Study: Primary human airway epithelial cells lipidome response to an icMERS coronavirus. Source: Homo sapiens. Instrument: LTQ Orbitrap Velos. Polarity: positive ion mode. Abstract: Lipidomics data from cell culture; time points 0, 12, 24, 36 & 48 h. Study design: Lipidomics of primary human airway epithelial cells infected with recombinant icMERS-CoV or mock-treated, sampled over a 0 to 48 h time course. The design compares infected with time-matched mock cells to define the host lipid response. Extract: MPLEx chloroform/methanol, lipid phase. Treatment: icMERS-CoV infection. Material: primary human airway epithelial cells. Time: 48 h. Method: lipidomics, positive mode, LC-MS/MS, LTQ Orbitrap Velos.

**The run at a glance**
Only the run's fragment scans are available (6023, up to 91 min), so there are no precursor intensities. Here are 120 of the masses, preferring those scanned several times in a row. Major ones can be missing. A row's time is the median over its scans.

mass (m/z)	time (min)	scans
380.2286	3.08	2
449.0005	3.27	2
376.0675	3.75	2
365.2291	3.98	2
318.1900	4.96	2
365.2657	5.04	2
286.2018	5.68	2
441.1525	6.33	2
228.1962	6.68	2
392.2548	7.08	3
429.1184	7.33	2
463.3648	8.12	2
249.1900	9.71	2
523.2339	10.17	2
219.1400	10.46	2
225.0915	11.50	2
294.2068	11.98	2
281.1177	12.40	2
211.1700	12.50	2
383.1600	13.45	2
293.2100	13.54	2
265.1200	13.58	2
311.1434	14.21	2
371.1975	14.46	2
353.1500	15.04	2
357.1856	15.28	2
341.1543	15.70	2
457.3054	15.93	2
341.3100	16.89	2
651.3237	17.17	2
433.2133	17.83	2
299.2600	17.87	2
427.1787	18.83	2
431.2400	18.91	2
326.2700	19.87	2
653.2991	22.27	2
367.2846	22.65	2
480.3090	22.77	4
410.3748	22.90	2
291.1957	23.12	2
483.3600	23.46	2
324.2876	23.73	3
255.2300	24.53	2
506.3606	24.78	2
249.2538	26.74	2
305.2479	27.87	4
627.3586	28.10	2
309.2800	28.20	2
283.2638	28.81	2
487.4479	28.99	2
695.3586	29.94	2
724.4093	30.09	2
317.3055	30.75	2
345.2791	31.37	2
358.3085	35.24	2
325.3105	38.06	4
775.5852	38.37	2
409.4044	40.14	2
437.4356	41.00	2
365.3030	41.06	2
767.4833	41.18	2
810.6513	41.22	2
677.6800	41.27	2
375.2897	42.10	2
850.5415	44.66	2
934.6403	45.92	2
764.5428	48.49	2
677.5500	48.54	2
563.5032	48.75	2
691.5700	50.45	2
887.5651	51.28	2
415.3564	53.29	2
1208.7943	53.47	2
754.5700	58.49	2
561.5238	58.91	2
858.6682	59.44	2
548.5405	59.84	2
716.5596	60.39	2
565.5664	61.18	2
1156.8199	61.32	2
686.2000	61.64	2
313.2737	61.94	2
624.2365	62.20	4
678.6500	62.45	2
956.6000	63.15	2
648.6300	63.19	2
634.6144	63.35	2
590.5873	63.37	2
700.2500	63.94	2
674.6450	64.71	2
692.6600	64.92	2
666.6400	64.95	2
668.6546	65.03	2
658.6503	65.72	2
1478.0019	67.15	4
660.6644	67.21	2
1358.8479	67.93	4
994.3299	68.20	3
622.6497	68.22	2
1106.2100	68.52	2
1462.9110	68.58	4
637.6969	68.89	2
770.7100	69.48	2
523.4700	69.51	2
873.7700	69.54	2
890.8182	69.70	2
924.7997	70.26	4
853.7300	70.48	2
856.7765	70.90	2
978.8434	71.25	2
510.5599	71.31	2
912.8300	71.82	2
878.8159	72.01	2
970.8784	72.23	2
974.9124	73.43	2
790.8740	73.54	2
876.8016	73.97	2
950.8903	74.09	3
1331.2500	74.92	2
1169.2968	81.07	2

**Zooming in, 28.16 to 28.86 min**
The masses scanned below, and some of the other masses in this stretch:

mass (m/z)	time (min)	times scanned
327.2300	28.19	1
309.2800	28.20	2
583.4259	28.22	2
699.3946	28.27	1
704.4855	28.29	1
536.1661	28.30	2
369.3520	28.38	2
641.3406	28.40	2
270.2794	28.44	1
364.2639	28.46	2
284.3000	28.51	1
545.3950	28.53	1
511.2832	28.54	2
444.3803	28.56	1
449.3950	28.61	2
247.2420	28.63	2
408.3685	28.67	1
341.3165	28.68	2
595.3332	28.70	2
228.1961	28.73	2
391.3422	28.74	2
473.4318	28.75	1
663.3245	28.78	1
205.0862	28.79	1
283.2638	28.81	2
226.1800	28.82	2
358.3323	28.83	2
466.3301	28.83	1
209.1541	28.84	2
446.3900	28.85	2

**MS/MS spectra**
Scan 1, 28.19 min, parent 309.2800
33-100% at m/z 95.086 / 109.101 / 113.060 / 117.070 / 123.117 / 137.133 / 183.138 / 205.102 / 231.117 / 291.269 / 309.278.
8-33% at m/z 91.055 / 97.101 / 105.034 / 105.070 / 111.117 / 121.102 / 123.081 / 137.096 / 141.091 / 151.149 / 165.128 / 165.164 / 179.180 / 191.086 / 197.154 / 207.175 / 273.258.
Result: Ion formula probably C20H37O2+. Estimated probability 0.72.
Annotated peaks:
  91.055 = C7H7+
  95.086 = C7H11+
  97.101 = C7H13+
  105.070 = C8H9+
  109.101 = C8H13+
  111.117 = C8H15+ loss of C12H22O2
  113.060 = C6H9O2+ loss of C14H28
  117.070 = C9H9+
  121.102 = C9H13+ loss of C11H24O2
  123.081 = C8H11O+ loss of C12H26O
  123.117 = C9H15+ loss of C11H22O2
  137.096 = C9H13O+ loss of C11H24O
  137.133 = C10H17+ loss of C10H20O2
  141.091 = C8H13O2+ loss of C12H24
  151.149 = C11H19+ loss of C9H18O2
  165.128 = C11H17O+ loss of C9H20O
  165.164 = C12H21+ loss of C8H16O2
  179.180 = C13H23+ loss of C7H14O2
  183.138 = C11H19O2+ loss of C9H18
  197.154 = C12H21O2+ loss of C8H16
  207.175 = C14H23O+ loss of C6H14O
  273.258 = C20H33+ loss of 2 H2O
  291.269 = C20H35O+ loss of H2O
  309.278 = C20H37O2+ (precursor)

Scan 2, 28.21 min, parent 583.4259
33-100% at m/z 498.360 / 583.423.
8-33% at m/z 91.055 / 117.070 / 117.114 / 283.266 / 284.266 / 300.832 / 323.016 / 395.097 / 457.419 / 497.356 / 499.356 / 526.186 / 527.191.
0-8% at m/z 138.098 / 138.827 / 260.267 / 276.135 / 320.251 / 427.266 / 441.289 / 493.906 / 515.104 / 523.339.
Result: Low-mass fragments fit 117.114 C4H13N4+, 117.070 C9H9+, 91.055 C7H7+. Often a marker: 91.055 (benzyl or tropylium); isomers are possible. No confident formula. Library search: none.

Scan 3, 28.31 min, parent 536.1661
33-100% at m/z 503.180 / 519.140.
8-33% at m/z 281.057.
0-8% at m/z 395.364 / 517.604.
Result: Likely siloxane background ion. This scan alone may not settle the call. Estimated probability 0.93.

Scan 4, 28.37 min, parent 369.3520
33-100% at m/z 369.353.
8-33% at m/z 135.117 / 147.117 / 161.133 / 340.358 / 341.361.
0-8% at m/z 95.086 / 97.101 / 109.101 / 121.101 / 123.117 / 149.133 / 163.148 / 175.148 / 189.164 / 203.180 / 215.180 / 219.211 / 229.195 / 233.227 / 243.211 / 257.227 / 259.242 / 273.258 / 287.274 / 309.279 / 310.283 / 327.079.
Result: Ion formula probably C27H45+. Estimated probability 0.86.
Annotated peaks:
  95.086 = C7H11+
  97.101 = C7H13+
  109.101 = C8H13+
  121.101 = C9H13+
  123.117 = C9H15+
  135.117 = C10H15+
  147.117 = C11H15+
  149.133 = C11H17+
  161.133 = C12H17+
  163.148 = C12H19+
  175.148 = C13H19+ loss of C14H26
  189.164 = C14H21+ loss of C13H24
  203.180 = C15H23+ loss of C12H22
  215.180 = C16H23+ loss of C11H22
  219.211 = C16H27+ loss of C11H18
  229.195 = C17H25+ loss of C10H20
  233.227 = C17H29+ loss of C10H16
  243.211 = C18H27+ loss of C9H18
  257.227 = C19H29+ loss of C8H16
  259.242 = C19H31+ loss of C8H14
  273.258 = C20H33+ loss of C7H12
  287.274 = C21H35+ loss of C6H10
  369.353 = C27H45+ (precursor)

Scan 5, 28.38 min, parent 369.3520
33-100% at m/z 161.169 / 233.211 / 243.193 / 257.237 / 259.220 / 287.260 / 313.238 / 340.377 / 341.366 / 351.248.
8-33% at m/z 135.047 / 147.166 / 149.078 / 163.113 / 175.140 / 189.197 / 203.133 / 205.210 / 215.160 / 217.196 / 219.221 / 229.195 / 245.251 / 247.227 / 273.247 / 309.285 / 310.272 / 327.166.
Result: Ion formula probably C27H45+. This scan alone may not settle the call. Much of the strong signal is not assigned to this ion.

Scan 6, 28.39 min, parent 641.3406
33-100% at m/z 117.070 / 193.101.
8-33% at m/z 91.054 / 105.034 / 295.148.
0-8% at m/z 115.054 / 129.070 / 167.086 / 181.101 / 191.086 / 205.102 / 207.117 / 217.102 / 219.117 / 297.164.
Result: Ion formula probably C47H45O2+. Estimated probability 0.60.
Structure candidates for C47H44O2 [M+H]+, most likely first:
  O=C(CC(CC(CC(CC(CC(=O)c1ccccc1)c1ccccc1)c1ccccc1)c1ccccc1)c1ccccc1)c1ccccc1 (in silico), p=0.11
  something else, p=0.89
Annotated peaks:
  91.054 = C7H7+
  105.034 = C7H5O+
  115.054 = C9H7+
  117.070 = C9H9+
  167.086 = C13H11+
  181.101 = C14H13+
  193.101 = C15H13+
  207.117 = C16H15+
  217.102 = C17H13+
  219.117 = C17H15+
  295.148 = C23H19+

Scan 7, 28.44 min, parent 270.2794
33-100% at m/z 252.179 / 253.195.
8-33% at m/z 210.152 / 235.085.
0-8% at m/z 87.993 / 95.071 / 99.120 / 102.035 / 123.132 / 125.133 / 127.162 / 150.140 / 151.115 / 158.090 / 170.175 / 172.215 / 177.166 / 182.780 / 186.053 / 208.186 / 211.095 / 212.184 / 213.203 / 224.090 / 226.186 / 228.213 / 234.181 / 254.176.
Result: Ion formula probably C17H36NO+.

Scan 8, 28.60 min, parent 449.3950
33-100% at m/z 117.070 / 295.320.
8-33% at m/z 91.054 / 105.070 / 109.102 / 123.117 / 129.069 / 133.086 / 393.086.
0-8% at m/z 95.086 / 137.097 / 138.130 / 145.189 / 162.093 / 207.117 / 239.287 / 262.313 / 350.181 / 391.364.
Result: Low-mass fragments fit 123.117 C9H15+, 117.070 C9H9+, 109.102 C8H13+, 105.070 C8H9+, 95.086 C7H11+, 91.054 C7H7+. Often a marker: 91.054 (benzyl or tropylium); isomers are possible. No confident formula. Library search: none.

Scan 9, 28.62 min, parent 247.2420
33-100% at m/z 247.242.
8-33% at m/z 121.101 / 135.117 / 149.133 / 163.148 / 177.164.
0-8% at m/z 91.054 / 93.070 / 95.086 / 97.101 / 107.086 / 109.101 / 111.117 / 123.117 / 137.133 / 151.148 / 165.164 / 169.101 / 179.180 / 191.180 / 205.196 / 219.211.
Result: Composition C18H31+; not identified further. Estimated probability 1.00.
Annotated peaks:
  91.054 = C7H7+ loss of C11H24
  93.070 = C7H9+ loss of C11H22
  95.086 = C7H11+ loss of C11H20
  97.101 = C7H13+ loss of C11H18
  107.086 = C8H11+ loss of C10H20
  109.101 = C8H13+ loss of C10H18
  111.117 = C8H15+ loss of C10H16
  121.101 = C9H13+ loss of C9H18
  123.117 = C9H15+ loss of C9H16
  135.117 = C10H15+ loss of C8H16
  137.133 = C10H17+ loss of C8H14
  149.133 = C11H17+ loss of C7H14
  151.148 = C11H19+ loss of C7H12
  163.148 = C12H19+ loss of C6H12
  165.164 = C12H21+ loss of C6H10
  177.164 = C13H21+ loss of C5H10
  179.180 = C13H23+ loss of C5H8
  191.180 = C14H23+ loss of C4H8
  205.196 = C15H25+ loss of C3H6
  219.211 = C16H27+ loss of C2H4
  247.242 = C18H31+ (precursor)

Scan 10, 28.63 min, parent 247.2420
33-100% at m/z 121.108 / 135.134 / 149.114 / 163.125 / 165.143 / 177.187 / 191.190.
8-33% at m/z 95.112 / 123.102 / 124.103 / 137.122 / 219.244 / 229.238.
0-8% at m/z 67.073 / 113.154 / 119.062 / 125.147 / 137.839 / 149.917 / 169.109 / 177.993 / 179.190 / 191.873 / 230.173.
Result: Composition C18H31+; not identified further. This scan alone may not settle the call. Much of the strong signal is not assigned to this ion.

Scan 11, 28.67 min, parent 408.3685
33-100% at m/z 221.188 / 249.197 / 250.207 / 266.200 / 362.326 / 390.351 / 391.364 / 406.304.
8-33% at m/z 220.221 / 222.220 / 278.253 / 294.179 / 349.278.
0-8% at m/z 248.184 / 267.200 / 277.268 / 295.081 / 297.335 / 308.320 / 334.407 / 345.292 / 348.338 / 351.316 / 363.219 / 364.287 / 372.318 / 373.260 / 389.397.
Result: Ion formula probably C22H50NO5+. Another ion of the same compound would help confirm this. Much of the strong signal is not assigned to this ion.

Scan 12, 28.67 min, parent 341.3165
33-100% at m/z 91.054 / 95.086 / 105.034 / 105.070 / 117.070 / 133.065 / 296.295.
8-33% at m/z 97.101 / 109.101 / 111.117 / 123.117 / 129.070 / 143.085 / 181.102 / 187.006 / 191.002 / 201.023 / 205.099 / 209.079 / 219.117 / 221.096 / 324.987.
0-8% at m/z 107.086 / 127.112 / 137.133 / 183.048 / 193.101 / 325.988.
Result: Losses from the precursor: CH3NO to 296.295. Low-mass fragments fit 137.133 C10H17+, 129.070 C10H9+, 127.112 C8H15O+, 123.117 C9H15+, 117.070 C9H9+, 111.117 C8H15+, 109.101 C8H13+, 107.086 C8H11+, 105.070 C8H9+, 97.101 C7H13+, 95.086 C7H11+, 91.054 C7H7+. Often a marker: 91.054 (benzyl or tropylium); isomers are possible. Ranked ion formulas (unconfirmed): C20H41N2O2+ 0.47. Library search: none.

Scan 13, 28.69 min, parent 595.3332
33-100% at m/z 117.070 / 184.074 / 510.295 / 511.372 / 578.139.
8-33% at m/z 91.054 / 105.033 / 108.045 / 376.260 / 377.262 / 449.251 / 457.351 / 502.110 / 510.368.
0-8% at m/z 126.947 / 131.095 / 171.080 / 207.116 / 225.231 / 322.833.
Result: Low-mass fragments fit 117.070 C9H9+, 108.045 C6H6NO+, 91.054 C7H7+. No confident formula. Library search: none.

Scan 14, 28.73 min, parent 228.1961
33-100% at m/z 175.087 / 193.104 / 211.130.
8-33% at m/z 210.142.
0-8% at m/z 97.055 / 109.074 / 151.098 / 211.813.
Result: Composition C13H26NO2+; not identified further. This scan alone may not settle the call. Much of the strong signal is not assigned to this ion.

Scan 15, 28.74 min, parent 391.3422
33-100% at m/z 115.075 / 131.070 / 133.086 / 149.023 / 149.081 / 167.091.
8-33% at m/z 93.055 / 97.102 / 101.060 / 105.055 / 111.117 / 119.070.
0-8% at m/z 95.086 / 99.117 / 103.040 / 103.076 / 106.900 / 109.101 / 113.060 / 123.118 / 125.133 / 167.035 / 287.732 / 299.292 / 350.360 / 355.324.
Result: Likely formula C22H46O5 ([M+H]+, ion C22H47O5+). Estimated probability 0.97.
Structure candidates for C22H46O5 [M+H]+, most likely first:
  CC(C)CCCC(C)CCCC(C)CCCOCC(O)COCC(O)CO, p=0.26
  3-(3-hexadecoxy-2-hydroxypropoxy)propane-1,2-diol, CCCCCCCCCCCCCCCCOCC(O)COCC(O)CO, p=0.14
  something else, p=0.60
Annotated peaks:
  93.055 = C3H9O3+
  95.086 = C7H11+
  97.102 = C7H13+
  99.117 = C7H15+
  101.060 = C5H9O2+
  103.076 = C5H11O2+
  105.055 = C4H9O3+
  109.101 = C8H13+
  111.117 = C8H15+
  113.060 = C6H9O2+
  115.075 = C6H11O2+
  119.070 = C5H11O3+
  125.133 = C9H17+
  131.070 = C6H11O3+
  149.081 = C6H13O4+
  167.091 = C6H15O5+

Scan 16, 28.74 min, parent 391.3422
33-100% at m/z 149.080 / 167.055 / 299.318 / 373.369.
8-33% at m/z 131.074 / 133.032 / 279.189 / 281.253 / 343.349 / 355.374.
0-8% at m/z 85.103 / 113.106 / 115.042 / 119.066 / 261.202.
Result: Composition C22H47O5+; not identified further. This scan alone may not settle the call. Much of the strong signal is not assigned to this ion.

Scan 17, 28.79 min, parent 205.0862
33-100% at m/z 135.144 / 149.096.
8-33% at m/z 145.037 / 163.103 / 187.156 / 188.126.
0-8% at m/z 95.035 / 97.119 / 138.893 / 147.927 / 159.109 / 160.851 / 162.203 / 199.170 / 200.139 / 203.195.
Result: Ion formula probably C12H13O3+. This scan alone may not settle the call. Much of the strong signal is not assigned to this ion.

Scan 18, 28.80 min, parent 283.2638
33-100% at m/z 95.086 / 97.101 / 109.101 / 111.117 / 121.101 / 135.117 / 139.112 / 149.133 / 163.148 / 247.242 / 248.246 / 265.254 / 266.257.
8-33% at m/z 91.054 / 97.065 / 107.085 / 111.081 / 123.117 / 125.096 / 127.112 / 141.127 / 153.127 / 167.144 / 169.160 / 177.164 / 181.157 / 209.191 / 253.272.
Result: Likely formula C18H34O2 ([M+H]+, ion C18H35O2+). Estimated probability 0.73.
Annotated peaks:
  91.054 = C7H7+
  95.086 = C7H11+ loss of C11H24O2
  97.065 = C6H9O+ loss of C12H26O
  97.101 = C7H13+ loss of C11H22O2
  107.085 = C8H11+
  109.101 = C8H13+ loss of C10H22O2
  111.081 = C7H11O+ loss of C11H24O
  111.117 = C8H15+ loss of C10H20O2
  121.101 = C9H13+
  123.117 = C9H15+ loss of C9H20O2
  125.096 = C8H13O+ loss of C10H22O
  127.112 = C8H15O+ loss of C10H20O
  135.117 = C10H15+
  139.112 = C9H15O+ loss of C9H20O
  141.127 = C9H17O+ loss of C9H18O
  149.133 = C11H17+
  153.127 = C10H17O+ loss of C8H18O
  167.144 = C11H19O+ loss of C7H16O
  169.160 = C11H21O+ loss of C7H14O
  209.191 = C14H25O+ loss of C4H10O
  247.242 = C18H31+ loss of 2 H2O
  265.254 = C18H33O+ loss of H2O

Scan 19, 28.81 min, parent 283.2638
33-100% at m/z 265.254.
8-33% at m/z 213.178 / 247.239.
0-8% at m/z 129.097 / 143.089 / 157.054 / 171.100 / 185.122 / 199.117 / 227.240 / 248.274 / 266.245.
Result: Likely formula C18H34O2 ([M+H]+, ion C18H35O2+). Estimated probability 0.87.
Annotated peaks:
  265.254 = C18H33O+ loss of H2O

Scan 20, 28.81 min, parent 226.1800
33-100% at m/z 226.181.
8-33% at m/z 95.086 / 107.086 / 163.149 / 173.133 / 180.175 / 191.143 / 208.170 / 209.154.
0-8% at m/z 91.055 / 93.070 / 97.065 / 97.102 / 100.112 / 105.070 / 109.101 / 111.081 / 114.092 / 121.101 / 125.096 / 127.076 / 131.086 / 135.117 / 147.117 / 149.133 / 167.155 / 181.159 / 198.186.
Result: Composition C13H24NO2+; not identified further. Estimated probability 1.00.
Annotated peaks:
  93.070 = C7H9+ loss of C6H15NO2
  95.086 = C7H11+ loss of C6H13NO2
  97.065 = C6H9O+ loss of C7H15NO
  100.112 = C6H14N+ loss of C7H10O2
  107.086 = C8H11+ loss of C5H13NO2
  109.101 = C8H13+ loss of C5H11NO2
  111.081 = C7H11O+ loss of C6H13NO
  121.101 = C9H13+ loss of C4H11NO2
  125.096 = C8H13O+ loss of C5H11NO
  131.086 = C10H11+
  135.117 = C10H15+ loss of C3H9NO2
  147.117 = C11H15+
  149.133 = C11H17+ loss of C2H7NO2
  163.149 = C12H19+ loss of CH5NO2
  173.133 = C13H17+ loss of 2 H2O + NH3
  180.175 = C12H22N+ loss of CH2O2
  181.159 = C12H21O+ loss of CH3NO
  191.143 = C13H19O+ loss of H2O + NH3
  198.186 = C12H24NO+ loss of CO
  208.170 = C13H22NO+ loss of H2O
  209.154 = C13H21O2+ loss of NH3
  226.181 = C13H24NO2+ (precursor)

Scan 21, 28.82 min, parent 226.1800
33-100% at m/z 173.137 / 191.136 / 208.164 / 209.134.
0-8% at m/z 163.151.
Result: Composition C13H24NO2+; not identified further. This scan alone may not settle the call. Much of the strong signal is not assigned to this ion.

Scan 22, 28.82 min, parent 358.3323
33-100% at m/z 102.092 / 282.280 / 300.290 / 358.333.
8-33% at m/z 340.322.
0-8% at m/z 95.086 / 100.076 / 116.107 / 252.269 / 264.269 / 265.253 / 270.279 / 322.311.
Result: Likely formula C21H43NO3 ([M+H]+, ion C21H44NO3+). Estimated probability 0.73.
Structure candidates for C21H43NO3 [M+H]+, most likely first:
  CCCCCCCCCCCCCCC1OC(C)(C)OC1C(N)CO, p=0.14
  CCCCCCCCCCCCCCC(O)C1OC(C)(C)OCC1N, p=0.06
  something else, p=0.80
Annotated peaks:
  102.092 = C5H12NO+
  282.280 = C18H36NO+ loss of C3H8O2
  300.290 = C18H38NO2+ loss of C3H6O
  322.311 = C21H40NO+ loss of 2 H2O
  340.322 = C21H42NO2+ loss of H2O
  358.333 = C21H44NO3+ (precursor)

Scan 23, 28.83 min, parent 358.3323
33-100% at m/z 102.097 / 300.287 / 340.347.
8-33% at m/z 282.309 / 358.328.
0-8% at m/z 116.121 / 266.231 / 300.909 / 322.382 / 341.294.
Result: Ion formula probably C21H44NO3+. This scan alone may not settle the call. Much of the strong signal is not assigned to this ion.

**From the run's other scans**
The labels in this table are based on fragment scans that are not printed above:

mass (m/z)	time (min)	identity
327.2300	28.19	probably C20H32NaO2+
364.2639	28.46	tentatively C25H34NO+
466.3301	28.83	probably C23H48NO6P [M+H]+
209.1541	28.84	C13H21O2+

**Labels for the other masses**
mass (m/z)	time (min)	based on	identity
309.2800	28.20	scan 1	tentatively C20H37O2+
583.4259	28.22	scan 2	unassigned
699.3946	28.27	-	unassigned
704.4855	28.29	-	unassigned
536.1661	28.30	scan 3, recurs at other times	probably a siloxane background ion (perhaps background, or a peak's tail)
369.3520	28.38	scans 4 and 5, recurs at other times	tentatively C27H45+ (perhaps background, or a peak's tail)
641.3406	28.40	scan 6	tentatively C47H45O2+
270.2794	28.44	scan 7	tentatively C17H36NO+
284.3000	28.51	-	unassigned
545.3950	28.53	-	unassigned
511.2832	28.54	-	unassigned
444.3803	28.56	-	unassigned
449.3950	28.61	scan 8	unassigned
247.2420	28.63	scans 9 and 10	C18H31+
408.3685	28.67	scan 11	tentatively C22H50NO5+ (the spectrum may be mixed)
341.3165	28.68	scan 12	unassigned
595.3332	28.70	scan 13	unassigned
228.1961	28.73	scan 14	probably C13H26NO2+ (the spectrum may be mixed)
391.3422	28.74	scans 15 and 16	probably C22H46O5 [M+H]+
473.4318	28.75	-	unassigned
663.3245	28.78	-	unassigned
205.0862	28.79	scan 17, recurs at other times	tentatively C12H13O3+ (the spectrum may be mixed) (perhaps background, or a peak's tail)
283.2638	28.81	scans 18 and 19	probably C18H34O2 [M+H]+
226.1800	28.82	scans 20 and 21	C13H24NO2+
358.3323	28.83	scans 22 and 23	probably C21H43NO3 [M+H]+
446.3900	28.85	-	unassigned